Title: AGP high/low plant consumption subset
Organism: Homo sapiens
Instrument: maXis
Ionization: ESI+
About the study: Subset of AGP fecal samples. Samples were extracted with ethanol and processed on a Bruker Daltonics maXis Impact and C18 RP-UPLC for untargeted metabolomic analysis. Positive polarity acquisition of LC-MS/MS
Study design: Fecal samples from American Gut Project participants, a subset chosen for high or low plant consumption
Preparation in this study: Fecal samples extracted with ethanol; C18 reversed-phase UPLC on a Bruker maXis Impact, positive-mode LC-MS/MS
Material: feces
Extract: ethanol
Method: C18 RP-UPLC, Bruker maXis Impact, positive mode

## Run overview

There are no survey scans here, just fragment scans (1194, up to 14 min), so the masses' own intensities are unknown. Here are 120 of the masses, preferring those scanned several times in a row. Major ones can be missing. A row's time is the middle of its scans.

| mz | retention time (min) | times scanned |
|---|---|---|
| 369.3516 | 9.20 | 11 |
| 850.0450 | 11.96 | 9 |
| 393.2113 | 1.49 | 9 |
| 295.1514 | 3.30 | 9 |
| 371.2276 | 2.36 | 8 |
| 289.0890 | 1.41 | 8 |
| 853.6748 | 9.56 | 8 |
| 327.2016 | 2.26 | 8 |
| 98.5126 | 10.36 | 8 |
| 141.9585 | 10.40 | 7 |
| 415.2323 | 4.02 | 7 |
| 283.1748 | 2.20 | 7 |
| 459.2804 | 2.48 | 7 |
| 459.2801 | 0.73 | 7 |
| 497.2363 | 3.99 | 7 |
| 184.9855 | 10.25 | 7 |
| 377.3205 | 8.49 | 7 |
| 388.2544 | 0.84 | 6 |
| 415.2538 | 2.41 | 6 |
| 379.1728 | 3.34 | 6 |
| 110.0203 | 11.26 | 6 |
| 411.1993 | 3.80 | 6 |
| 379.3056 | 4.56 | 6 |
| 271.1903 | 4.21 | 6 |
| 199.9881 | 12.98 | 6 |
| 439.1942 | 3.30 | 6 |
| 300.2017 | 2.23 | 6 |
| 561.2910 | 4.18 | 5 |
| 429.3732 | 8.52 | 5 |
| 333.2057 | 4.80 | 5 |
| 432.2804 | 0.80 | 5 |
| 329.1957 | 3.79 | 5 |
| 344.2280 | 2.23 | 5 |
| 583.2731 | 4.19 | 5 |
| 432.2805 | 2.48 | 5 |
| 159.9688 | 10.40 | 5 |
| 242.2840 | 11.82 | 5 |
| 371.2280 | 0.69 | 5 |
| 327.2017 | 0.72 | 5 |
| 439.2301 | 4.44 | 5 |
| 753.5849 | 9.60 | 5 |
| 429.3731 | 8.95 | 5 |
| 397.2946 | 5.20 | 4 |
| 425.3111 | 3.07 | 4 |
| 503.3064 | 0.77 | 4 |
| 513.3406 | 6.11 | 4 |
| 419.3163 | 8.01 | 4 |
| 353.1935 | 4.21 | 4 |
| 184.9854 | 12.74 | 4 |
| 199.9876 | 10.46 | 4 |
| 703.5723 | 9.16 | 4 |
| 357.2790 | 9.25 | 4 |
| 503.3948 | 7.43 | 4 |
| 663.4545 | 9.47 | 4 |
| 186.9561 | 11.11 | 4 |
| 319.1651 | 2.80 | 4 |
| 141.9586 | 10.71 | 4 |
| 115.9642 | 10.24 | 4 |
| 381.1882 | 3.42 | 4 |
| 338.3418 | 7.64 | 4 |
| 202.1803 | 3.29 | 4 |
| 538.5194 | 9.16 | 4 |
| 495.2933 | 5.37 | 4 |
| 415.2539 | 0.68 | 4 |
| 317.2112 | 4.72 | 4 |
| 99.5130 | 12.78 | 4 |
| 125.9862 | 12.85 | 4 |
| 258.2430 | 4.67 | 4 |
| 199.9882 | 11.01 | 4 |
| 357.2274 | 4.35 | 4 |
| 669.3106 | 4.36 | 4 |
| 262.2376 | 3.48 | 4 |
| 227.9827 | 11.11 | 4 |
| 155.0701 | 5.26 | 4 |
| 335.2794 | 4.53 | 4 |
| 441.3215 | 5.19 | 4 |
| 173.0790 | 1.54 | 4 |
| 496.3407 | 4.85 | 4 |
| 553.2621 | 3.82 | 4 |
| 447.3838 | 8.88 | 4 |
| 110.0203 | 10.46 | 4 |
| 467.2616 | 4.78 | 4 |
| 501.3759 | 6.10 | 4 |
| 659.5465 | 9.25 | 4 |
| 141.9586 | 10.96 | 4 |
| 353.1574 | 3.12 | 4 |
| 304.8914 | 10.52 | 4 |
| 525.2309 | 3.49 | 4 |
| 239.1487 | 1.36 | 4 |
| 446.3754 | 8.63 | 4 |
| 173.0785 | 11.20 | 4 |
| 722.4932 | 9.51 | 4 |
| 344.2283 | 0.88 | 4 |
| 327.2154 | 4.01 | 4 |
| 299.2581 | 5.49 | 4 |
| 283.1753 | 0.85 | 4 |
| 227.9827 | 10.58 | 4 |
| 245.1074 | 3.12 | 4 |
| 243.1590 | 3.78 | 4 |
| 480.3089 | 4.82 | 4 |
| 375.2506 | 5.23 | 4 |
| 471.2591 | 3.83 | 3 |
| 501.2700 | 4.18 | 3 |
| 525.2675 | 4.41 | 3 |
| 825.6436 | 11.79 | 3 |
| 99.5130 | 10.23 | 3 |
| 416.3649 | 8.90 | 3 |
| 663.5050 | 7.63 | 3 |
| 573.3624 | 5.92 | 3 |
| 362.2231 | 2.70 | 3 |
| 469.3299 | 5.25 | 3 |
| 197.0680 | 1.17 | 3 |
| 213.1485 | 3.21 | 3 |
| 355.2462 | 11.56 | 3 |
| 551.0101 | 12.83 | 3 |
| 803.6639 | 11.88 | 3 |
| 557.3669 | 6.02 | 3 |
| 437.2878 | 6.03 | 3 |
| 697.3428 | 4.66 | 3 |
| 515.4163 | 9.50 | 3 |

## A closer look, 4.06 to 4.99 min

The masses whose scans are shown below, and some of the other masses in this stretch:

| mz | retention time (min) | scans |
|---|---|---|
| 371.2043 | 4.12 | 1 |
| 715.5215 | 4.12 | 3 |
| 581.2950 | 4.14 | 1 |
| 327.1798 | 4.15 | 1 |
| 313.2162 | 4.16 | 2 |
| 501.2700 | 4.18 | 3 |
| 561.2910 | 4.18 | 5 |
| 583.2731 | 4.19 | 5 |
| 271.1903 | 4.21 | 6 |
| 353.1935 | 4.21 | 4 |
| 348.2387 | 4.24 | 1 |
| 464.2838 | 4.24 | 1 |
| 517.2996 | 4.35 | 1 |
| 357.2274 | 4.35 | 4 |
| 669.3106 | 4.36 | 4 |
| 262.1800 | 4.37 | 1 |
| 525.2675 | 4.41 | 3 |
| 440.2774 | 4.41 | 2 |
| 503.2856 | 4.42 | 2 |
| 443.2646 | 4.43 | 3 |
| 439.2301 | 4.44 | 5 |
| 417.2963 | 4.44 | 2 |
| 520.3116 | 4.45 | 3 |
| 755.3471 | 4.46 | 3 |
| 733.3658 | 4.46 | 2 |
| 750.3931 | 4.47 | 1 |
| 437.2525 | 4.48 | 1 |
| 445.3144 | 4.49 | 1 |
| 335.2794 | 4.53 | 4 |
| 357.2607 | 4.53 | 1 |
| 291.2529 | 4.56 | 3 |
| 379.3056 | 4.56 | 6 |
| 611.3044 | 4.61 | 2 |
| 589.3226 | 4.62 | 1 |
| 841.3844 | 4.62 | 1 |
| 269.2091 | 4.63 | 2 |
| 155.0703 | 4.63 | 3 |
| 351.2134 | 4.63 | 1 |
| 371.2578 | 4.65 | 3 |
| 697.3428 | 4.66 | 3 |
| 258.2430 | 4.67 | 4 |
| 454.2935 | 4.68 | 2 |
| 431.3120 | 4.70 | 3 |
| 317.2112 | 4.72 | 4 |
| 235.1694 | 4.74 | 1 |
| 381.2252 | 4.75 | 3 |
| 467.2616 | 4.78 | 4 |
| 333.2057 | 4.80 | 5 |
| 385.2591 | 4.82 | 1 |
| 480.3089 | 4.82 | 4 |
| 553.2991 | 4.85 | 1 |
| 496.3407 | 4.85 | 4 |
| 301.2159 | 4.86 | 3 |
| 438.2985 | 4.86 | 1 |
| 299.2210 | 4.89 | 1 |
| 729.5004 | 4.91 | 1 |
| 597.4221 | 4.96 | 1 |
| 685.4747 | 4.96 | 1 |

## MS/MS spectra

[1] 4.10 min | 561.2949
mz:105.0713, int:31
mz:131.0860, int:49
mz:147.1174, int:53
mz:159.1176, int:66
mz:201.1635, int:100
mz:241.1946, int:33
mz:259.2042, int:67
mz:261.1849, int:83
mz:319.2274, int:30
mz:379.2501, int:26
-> Low-mass fragments fit 159.1176 C12H15+, 147.1174 C11H15+, 131.0860 C10H11+. No formula scored well. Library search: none.

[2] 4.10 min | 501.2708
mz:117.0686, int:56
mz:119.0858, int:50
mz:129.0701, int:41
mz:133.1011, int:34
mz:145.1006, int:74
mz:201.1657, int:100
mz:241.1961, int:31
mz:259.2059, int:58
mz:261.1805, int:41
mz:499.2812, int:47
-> Ion formula probably C25H41O10+. This scan alone may not settle the call.

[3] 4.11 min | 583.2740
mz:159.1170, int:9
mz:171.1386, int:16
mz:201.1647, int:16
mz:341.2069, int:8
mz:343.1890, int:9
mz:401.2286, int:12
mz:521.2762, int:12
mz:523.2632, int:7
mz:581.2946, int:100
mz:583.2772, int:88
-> Low-mass fragments fit 171.1386 C10H19O2+, 159.1170 C12H15+. No formula scored well. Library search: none.

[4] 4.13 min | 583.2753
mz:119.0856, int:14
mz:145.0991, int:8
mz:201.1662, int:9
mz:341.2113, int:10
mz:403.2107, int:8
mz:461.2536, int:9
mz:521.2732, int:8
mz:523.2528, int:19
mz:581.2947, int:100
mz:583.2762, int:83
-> Low-mass fragments fit 119.0856 C9H11+. No formula scored well. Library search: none.

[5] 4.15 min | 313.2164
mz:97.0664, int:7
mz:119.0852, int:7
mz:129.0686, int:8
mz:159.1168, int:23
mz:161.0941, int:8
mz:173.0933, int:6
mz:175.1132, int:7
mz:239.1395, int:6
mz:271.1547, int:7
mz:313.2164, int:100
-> The ion is C21H29O2+.

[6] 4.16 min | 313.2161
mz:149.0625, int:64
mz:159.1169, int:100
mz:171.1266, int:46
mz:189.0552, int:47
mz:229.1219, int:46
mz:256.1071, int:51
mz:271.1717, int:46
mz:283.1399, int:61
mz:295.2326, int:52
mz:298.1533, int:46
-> Low-mass fragments fit 159.1169 C12H15+. No formula scored well. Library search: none.

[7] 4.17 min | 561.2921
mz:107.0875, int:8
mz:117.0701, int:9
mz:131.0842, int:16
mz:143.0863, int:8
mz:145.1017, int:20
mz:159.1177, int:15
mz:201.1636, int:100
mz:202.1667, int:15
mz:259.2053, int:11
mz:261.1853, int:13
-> Low-mass fragments fit 159.1177 C12H15+, 145.1017 C11H13+, 143.0863 C11H11+, 117.0701 C9H9+. No formula scored well. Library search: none.

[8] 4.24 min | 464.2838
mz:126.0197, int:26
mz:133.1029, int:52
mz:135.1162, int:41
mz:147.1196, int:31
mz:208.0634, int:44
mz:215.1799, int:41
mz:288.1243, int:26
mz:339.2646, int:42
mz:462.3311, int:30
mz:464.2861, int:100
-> Ion formula probably C26H42NO4S+.

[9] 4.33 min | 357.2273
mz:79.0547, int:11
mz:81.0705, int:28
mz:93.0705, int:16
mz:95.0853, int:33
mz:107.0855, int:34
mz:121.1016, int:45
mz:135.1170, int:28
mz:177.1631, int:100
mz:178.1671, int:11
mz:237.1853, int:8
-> C19H33O6+; most likely C19H32O6 as [M+H]+. No structure assigned.
Fragment ions: 79.0547 = C6H7+; 81.0705 = C6H9+; 93.0705 = C7H9+; 95.0853 = C7H11+; 107.0855 = C8H11+; 121.1016 = C9H13+; 135.1170 = C10H15+; 177.1631 = C13H21+; 237.1853 = C15H25O2+

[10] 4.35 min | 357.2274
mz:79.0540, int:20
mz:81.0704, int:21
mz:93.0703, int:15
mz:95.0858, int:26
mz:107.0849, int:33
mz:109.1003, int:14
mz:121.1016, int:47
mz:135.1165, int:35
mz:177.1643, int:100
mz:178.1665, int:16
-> C19H33O6+; most likely C19H32O6 as [M+H]+. No structure assigned.
Fragment ions: 79.0540 = C6H7+; 81.0704 = C6H9+; 93.0703 = C7H9+; 95.0858 = C7H11+; 107.0849 = C8H11+; 121.1016 = C9H13+; 135.1165 = C10H15+; 177.1643 = C13H21+

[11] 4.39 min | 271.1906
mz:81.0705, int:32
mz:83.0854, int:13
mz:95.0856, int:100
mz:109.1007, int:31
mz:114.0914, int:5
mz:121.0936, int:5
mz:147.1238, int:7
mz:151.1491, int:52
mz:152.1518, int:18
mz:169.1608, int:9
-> C15H27O4+; most likely C15H26O4 as [M+H]+. No structure assigned.
Structure candidates for C15H26O4 [M+H]+, most likely first: 0.08 [(Z)-2-acetyloxyundec-5-enyl] acetate, CCCCCC=CCCC(COC(C)=O)OC(C)=O; 0.04 CC(=O)OCCC1C(C)(C)CCCC1(C)OC(C)=O; 0.03 CCCCCC=CCC(CCOC(C)=O)OC(C)=O (in silico); 0.85 none of these
Fragment ions: 81.0705 = C6H9+; 83.0854 = C6H11+; 95.0856 = C7H11+; 109.1007 = C8H13+; 151.1491 = C11H19+

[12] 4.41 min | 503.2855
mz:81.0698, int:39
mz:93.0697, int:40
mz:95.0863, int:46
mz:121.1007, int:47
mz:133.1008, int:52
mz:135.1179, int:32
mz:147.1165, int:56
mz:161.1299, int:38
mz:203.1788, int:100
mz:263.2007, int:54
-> The ion is C25H43O10+. Another ion of the same compound would help confirm this.
Fragment ions: 81.0698 = C6H9+; 93.0697 = C7H9+; 95.0863 = C7H11+; 121.1007 = C9H13+; 133.1008 = C10H13+; 135.1179 = C10H15+; 147.1165 = C11H15+; 203.1788 = C15H23+; 263.2007 = C17H27O2+

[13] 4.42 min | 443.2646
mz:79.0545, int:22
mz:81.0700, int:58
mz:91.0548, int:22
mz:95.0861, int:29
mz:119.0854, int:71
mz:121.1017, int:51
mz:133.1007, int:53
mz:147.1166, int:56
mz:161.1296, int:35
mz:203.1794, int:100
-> C23H39O8+; most likely C23H38O8 as [M+H]+. No structure assigned.
Fragment ions: 79.0545 = C6H7+; 81.0700 = C6H9+; 91.0548 = C7H7+; 95.0861 = C7H11+; 119.0854 = C9H11+; 121.1017 = C9H13+; 133.1007 = C10H13+; 147.1166 = C11H15+; 203.1794 = C15H23+

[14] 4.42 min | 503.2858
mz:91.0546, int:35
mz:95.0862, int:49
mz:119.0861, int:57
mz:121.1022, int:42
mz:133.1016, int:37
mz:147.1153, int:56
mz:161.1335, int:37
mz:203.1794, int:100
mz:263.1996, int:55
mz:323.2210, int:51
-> The ion is C25H43O10+. Another ion of the same compound would help confirm this.
Fragment ions: 91.0546 = C7H7+; 95.0862 = C7H11+; 119.0861 = C9H11+; 121.1022 = C9H13+; 133.1016 = C10H13+; 161.1335 = C12H17+; 203.1794 = C15H23+; 323.2210 = C19H31O4+

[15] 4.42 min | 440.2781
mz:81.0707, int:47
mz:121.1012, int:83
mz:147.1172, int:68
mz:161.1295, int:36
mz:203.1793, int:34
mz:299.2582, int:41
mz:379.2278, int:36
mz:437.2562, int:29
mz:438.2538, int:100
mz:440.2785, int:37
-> [M+H]+ of LPE 15:0, C20H42NO7P (rule-based lipid annotation).
Fragment ions: 81.0707 = C6H9+; 121.1012 = C9H13+; 147.1172 = C11H15+; 203.1793 = C15H23+; 299.2582 = C18H35O3+; 440.2785 = C20H43NO7P+ precursor

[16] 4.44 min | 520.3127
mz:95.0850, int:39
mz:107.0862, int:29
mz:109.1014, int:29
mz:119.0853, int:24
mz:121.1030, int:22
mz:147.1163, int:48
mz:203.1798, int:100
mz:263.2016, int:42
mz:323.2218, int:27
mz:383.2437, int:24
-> C25H46NO10+; most likely C25H42O10 as [M+NH4]+. No structure assigned.
Fragment ions: 95.0850 = C7H11+; 107.0862 = C8H11+; 109.1014 = C8H13+; 119.0853 = C9H11+; 147.1163 = C11H15+; 203.1798 = C15H23+; 263.2016 = C17H27O2+; 323.2218 = C19H31O4+; 383.2437 = C21H35O6+

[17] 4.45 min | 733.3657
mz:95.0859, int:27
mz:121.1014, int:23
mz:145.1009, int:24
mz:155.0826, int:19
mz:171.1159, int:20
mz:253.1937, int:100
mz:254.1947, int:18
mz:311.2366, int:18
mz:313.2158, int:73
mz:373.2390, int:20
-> Low-mass fragments fit 145.1009 C11H13+, 121.1014 C9H13+, 95.0859 C7H11+. No formula scored well. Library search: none.

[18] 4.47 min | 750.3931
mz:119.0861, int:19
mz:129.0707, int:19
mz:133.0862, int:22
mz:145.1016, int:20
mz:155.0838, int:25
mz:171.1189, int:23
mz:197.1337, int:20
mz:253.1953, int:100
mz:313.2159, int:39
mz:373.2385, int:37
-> Low-mass fragments fit 145.1016 C11H13+, 133.0862 C6H13O3+, 129.0707 C10H9+, 119.0861 C9H11+. Commonly read as 133.0862 (polyethylene glycol unit), though other structures fit. No formula scored well. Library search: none.

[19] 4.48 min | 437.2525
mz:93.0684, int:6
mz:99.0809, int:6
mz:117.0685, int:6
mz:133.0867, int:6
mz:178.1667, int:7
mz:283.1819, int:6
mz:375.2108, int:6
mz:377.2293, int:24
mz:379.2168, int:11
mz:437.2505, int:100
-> Low-mass fragments fit 133.0867 C6H13O3+, 99.0809 C6H11O+. Commonly read as 133.0867 (polyethylene glycol unit), though other structures fit. No formula scored well. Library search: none.

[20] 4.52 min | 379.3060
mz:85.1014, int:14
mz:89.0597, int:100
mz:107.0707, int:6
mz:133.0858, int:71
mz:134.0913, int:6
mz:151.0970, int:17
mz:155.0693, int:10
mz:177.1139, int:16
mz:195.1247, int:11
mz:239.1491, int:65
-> C20H43O6+; most likely C20H42O6 as [M+H]+. No structure assigned.
Structure candidates for C20H42O6 [M+H]+, most likely first: 0.43 2-[2-[2-[2-(2-decoxyethoxy)ethoxy]ethoxy]ethoxy]ethanol, CCCCCCCCCCOCCOCCOCCOCCOCCO; 0.17 CCCCCCCCC(C)OCCOCCOCCOCCOCCO; 0.04 CCCCCCC(C)CCOCCOCCOCCOCCOCCO; 0.36 none of these
Fragment ions: 85.1014 = C6H13+; 89.0597 = C4H9O2+; 107.0707 = C4H11O3+; 133.0858 = C6H13O3+; 151.0970 = C6H15O4+; 239.1491 = C10H23O6+

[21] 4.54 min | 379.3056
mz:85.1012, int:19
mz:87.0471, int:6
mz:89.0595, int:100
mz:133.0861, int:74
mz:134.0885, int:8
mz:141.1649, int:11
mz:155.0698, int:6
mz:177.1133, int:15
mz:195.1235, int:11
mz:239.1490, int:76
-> C20H43O6+; most likely C20H42O6 as [M+H]+. No structure assigned.
Structure candidates for C20H42O6 [M+H]+, most likely first: 0.43 2-[2-[2-[2-(2-decoxyethoxy)ethoxy]ethoxy]ethoxy]ethanol, CCCCCCCCCCOCCOCCOCCOCCOCCO; 0.17 CCCCCCCCC(C)OCCOCCOCCOCCOCCO; 0.04 CCCCCCC(C)CCOCCOCCOCCOCCOCCO; 0.36 none of these
Fragment ions: 85.1012 = C6H13+; 89.0595 = C4H9O2+; 133.0861 = C6H13O3+; 141.1649 = C10H21+; 155.0698 = C8H11O3+; 177.1133 = C8H17O4+; 195.1235 = C8H19O5+; 239.1490 = C10H23O6+

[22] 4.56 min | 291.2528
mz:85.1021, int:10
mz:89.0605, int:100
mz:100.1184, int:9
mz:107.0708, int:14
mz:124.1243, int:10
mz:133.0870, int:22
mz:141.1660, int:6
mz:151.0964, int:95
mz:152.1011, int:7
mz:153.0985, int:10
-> C16H35O4+; most likely C16H34O4 as [M+H]+. No structure assigned. Likely class: Organooxygen compounds.
Fragment ions: 85.1021 = C6H13+; 107.0708 = C4H11O3+; 151.0964 = C6H15O4+

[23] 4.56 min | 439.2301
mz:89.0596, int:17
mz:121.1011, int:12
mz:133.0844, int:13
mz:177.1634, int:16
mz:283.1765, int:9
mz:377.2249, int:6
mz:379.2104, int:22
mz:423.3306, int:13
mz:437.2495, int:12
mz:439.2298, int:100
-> C21H36NaO8+; most likely C21H36O8 as [M+Na]+. No structure assigned.
Fragment ions: 89.0596 = C4H9O2+; 121.1011 = C9H13+; 177.1634 = C13H21+; 283.1765 = C12H27O7+; 379.2104 = C19H32NaO6+; 439.2298 = C21H36NaO8+ precursor

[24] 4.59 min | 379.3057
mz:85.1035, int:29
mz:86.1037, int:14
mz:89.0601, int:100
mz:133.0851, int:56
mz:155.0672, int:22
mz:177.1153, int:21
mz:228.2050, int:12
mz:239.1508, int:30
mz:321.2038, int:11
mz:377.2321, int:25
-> The ion is C20H43O6+.

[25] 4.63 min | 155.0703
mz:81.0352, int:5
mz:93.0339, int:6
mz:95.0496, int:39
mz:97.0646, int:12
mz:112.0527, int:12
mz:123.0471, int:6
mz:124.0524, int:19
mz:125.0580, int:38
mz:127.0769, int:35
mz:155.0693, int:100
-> The ion is C8H11O3+. Possibly formed in the source.

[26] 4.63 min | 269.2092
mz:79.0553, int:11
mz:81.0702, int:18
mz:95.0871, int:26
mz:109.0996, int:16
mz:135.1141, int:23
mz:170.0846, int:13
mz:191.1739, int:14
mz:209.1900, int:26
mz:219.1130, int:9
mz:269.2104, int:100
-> No formula scored well. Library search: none.

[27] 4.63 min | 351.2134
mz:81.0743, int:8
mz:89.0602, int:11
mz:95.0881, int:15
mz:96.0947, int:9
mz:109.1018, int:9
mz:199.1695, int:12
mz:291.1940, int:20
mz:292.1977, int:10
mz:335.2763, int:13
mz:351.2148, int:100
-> Low-mass fragments fit 109.1018 C8H13+, 89.0602 C4H9O2+. Commonly read as 89.0602 (polyethylene glycol unit), though other structures fit. No formula scored well. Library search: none.

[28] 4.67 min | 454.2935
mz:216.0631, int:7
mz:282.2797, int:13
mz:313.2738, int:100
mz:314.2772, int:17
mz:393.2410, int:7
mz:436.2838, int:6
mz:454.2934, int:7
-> lysophosphatidylethanolamine; LPE 16:0; C21H44NO7P; [M+H]+.
Fragment ions: 216.0631 = C5H15NO6P+; 282.2797 = C18H36NO+; 313.2738 = C19H37O3+; 393.2410 = C19H38O6P+; 436.2838 = C21H43NO6P+; 454.2934 = C21H45NO7P+ precursor

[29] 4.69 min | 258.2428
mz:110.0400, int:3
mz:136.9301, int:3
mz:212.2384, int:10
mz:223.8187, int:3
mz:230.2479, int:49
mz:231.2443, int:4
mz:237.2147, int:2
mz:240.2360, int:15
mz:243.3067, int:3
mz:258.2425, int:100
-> Ion formula probably C15H32NO2+. Another ion of the same compound would help confirm this.
Fragment ions: 212.2384 = C14H30N+; 230.2479 = C14H32NO+; 258.2425 = C15H32NO2+ precursor

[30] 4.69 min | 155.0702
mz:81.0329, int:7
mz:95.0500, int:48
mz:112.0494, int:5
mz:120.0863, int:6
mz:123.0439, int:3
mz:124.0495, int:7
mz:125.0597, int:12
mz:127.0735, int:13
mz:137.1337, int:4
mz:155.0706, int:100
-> The ion is C8H11O3+.
Fragment ions: 81.0329 = C5H5O+; 95.0500 = C6H7O+; 123.0439 = C7H7O2+; 125.0597 = C7H9O2+; 155.0706 = C8H11O3+ precursor

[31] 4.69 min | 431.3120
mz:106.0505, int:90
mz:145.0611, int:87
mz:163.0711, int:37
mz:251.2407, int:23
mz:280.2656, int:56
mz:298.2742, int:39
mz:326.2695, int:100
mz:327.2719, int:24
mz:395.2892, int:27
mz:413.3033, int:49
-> C22H43N2O6+; most likely C22H42N2O6 as [M+H]+. No structure assigned.
Fragment ions: 106.0505 = C3H8NO3+; 145.0611 = C5H9N2O3+; 163.0711 = C5H11N2O4+; 298.2742 = C18H36NO2+; 326.2695 = C19H36NO3+; 395.2892 = C22H39N2O4+; 413.3033 = C22H41N2O5+

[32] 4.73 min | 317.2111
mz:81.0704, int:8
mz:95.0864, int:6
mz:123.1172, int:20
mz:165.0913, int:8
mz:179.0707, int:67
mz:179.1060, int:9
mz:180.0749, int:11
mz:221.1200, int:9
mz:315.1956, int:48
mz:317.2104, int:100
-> C20H29O3+; most likely C20H28O3 as [M+H]+. No structure assigned.
Structure candidates for C20H28O3 [M+H]+, most likely first: 0.12 11-Hydroxysugiol, CC(C)c1cc2c(c(O)c1O)C1(C)CCCC(C)(C)C1CC2=O; 0.04 CC(C)c1cc2c(cc1O)C1(C)CCCC(C)(C)C1CC(=O)O2; 0.03 CC(C)c1cc(O)c2c(c1O)C(=O)CC1C(C)(C)CCCC21C; 0.81 none of these
Fragment ions: 81.0704 = C6H9+; 95.0864 = C7H11+; 123.1172 = C9H15+; 165.0913 = C10H13O2+; 179.0707 = C10H11O3+; 179.1060 = C11H15O2+; 317.2104 = C20H29O3+ precursor

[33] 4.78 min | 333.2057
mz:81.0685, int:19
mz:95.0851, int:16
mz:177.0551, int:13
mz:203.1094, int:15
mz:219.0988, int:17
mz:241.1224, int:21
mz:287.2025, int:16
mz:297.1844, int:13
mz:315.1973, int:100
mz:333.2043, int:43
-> The ion is C20H29O4+.
Fragment ions: 95.0851 = C7H11+; 177.0551 = C10H9O3+; 297.1844 = C20H25O2+; 315.1973 = C20H27O3+; 333.2043 = C20H29O4+ precursor

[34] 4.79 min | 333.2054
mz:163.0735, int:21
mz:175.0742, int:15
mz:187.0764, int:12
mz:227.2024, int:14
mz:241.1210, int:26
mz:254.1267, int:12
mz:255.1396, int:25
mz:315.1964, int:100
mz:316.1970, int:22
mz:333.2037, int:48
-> The ion is C20H29O4+.
Fragment ions: 187.0764 = C12H11O2+; 315.1964 = C20H27O3+; 333.2037 = C20H29O4+ precursor

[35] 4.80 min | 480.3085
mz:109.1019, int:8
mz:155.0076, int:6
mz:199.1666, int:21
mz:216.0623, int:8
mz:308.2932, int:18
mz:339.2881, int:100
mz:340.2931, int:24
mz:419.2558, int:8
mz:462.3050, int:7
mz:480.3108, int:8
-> Fragments are those of a lysophosphatidylethanolamine. Mass fits LPE 18:1, C23H46NO7P, as [M+H]+.
Fragment ions: 109.1019 = C8H13+; 419.2558 = C21H40O6P+; 480.3108 = C23H47NO7P+ precursor

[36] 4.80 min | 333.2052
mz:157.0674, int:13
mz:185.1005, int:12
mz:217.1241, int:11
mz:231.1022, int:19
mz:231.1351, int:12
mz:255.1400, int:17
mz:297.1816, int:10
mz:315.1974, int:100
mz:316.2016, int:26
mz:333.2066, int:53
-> C20H29O4+; most likely C20H28O4 as [M+H]+. No structure assigned.

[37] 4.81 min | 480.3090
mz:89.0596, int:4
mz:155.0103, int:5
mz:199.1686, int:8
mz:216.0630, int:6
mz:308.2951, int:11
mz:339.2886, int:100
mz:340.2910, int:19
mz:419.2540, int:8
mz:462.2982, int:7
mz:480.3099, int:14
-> Fragments are those of a lysophosphatidylethanolamine. Mass fits LPE 18:1, C23H46NO7P, as [M+H]+.
Fragment ions: 89.0596 = C4H9O2+; 155.0103 = C3H8O5P+; 199.1686 = C12H23O2+; 216.0630 = C5H15NO6P+; 308.2951 = C20H38NO+; 339.2886 = C21H39O3+; 462.2982 = C23H45NO6P+; 480.3099 = C23H47NO7P+ precursor

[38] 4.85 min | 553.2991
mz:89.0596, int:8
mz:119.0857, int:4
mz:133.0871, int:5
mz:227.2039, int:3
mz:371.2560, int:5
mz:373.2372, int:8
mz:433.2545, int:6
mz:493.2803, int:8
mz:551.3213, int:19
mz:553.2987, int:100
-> Precursor loses C2H4O2 to 493.2803, C6H12O6 to 373.2372. Low-mass fragments fit 119.0857 C9H11+, 89.0596 C4H9O2+. Commonly read as 89.0596 (polyethylene glycol unit), though other structures fit. No formula scored well. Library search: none.

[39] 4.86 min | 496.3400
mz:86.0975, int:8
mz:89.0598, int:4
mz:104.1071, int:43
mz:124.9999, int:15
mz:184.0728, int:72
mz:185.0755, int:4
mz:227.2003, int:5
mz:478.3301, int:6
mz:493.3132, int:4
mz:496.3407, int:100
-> Lipid: LPC 16:0 (C24H50NO7P, [M+H]+).
Fragment ions: 86.0975 = C5H12N+; 104.1071 = C5H14NO+; 124.9999 = C2H6O4P+; 184.0728 = C5H15NO4P+; 227.2003 = C14H27O2+; 478.3301 = C24H49NO6P+; 496.3407 = C24H51NO7P+ precursor

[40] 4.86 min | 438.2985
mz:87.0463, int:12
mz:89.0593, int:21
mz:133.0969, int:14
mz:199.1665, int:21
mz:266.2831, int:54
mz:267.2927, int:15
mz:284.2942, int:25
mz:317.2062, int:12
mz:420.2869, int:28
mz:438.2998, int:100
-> The ion is C21H45NO6P+.

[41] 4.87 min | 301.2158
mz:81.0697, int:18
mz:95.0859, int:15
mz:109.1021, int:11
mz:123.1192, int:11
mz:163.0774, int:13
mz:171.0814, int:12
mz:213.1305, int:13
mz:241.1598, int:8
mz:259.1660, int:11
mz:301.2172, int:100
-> The ion is C20H29O2+.

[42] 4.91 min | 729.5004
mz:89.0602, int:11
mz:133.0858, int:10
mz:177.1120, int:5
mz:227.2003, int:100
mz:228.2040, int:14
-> Likely CCCCCCCCCCCC(=O)OCCOCCOCCOCCOCCOCCOCCOCCOCCOCCOCCOCCO or a close isomer (C36H72O14, [M+H]+).
Fragment ions: 89.0602 = C4H9O2+; 133.0858 = C6H13O3+; 177.1120 = C8H17O4+; 227.2003 = C14H27O2+

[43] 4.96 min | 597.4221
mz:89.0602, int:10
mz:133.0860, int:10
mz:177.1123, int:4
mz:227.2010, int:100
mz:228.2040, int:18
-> Likely CCCCCCCCCCCC(=O)OCCOCCOCCOCCOCCOCCOCCOCCOCCO or a close isomer (C30H60O11, [M+H]+).
Fragment ions: 89.0602 = C4H9O2+; 133.0860 = C6H13O3+; 177.1123 = C8H17O4+; 227.2010 = C14H27O2+

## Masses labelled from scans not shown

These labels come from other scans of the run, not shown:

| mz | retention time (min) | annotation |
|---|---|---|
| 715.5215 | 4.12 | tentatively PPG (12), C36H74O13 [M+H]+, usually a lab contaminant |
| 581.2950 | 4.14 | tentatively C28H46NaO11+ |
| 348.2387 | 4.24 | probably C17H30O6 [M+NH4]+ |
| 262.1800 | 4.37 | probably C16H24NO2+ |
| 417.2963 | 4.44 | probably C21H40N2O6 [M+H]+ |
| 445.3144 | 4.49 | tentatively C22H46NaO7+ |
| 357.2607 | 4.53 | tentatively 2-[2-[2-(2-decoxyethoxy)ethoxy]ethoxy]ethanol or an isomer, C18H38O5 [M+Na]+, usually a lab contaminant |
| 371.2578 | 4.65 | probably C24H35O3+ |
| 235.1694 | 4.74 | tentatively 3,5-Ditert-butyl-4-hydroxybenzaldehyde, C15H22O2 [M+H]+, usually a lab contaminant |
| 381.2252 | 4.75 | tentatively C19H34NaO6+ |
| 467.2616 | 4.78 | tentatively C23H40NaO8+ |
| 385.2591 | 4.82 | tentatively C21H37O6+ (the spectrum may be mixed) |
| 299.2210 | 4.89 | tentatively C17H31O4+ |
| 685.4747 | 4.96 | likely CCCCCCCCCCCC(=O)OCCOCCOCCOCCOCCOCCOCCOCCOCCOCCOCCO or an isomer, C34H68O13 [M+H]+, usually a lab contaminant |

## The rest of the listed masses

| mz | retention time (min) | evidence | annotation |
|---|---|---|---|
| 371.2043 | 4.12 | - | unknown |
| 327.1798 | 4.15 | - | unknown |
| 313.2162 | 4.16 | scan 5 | probably C21H29O2+ |
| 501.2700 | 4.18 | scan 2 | tentatively C25H41O10+ |
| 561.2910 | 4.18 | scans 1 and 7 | unknown |
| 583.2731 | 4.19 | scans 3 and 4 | unknown |
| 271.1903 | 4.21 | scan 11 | probably C15H26O4 [M+H]+ |
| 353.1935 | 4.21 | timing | probably [M+Na]+ of the molecule that gives 348.2387 (C17H30O6) |
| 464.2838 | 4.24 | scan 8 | tentatively C26H42NO4S+ |
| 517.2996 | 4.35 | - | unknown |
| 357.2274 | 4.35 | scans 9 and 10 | probably C19H32O6 [M+H]+ |
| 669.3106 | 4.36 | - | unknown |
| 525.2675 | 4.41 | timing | probably [M+Na]+ of the molecule that gives 520.3116 (C25H42O10) |
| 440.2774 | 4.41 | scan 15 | LPE 15:0, C20H42NO7P [M+H]+ |
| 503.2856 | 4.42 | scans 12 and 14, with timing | probably [M+H]+ of the molecule that gives 520.3116 (C25H42O10) |
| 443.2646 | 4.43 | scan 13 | probably C23H38O8 [M+H]+ |
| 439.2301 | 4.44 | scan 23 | probably C21H36O8 [M+Na]+ |
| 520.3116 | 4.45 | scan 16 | probably C25H42O10 [M+NH4]+ |
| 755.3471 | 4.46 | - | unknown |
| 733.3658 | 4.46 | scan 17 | unknown |
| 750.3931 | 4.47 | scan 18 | unknown |
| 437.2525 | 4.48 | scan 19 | unknown |
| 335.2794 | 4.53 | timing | probably [M+H]+ of the molecule that gives 357.2607 (C18H38O5), usually a lab contaminant |
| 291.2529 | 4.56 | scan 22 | probably C16H34O4 [M+H]+ |
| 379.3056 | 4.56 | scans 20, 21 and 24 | probably C20H42O6 [M+H]+ |
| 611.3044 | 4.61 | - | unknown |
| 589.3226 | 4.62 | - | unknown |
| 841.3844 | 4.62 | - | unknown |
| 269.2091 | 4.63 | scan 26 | unknown |
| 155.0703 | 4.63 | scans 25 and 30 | probably C8H11O3+ |
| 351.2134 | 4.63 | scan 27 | unknown |
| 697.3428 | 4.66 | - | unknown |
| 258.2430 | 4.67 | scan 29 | tentatively C15H32NO2+ |
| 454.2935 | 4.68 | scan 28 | LPE 16:0, C21H44NO7P [M+H]+ |
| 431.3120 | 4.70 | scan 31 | probably C22H42N2O6 [M+H]+ |
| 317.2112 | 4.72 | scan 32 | probably C20H28O3 [M+H]+ |
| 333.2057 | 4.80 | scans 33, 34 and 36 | probably C20H28O4 [M+H]+ |
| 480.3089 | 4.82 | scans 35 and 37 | LPE 18:1, C23H46NO7P [M+H]+ |
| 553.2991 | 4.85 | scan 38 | unknown |
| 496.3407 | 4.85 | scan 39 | LPC 16:0, C24H50NO7P [M+H]+ |
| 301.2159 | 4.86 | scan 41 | probably C20H29O2+ |
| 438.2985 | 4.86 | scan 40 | probably C21H45NO6P+ |
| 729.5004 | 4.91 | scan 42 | likely CCCCCCCCCCCC(=O)OCCOCCOCCOCCOCCOCCOCCOCCOCCOCCOCCOCCO or an isomer, C36H72O14 [M+H]+, usually a lab contaminant |
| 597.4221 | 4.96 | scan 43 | likely CCCCCCCCCCCC(=O)OCCOCCOCCOCCOCCOCCOCCOCCOCCO or an isomer, C30H60O11 [M+H]+, usually a lab contaminant |

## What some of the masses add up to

- At 4.24 min, 2 masses probably come from one molecule, C17H30O6: 348.2387 [M+NH4]+ and 353.1935 [M+Na]+.
- At 4.45 min, 3 masses probably come from one molecule, C25H42O10: 520.3116 [M+NH4]+, 503.2856 [M+H]+ and 525.2675 [M+Na]+.
- At 4.53 min, 2 masses probably come from one molecule, tentatively 2-[2-[2-(2-decoxyethoxy)ethoxy]ethoxy]ethanol or an isomer (C18H38O5), usually a lab contaminant: 357.2607 [M+Na]+ and 335.2794 [M+H]+.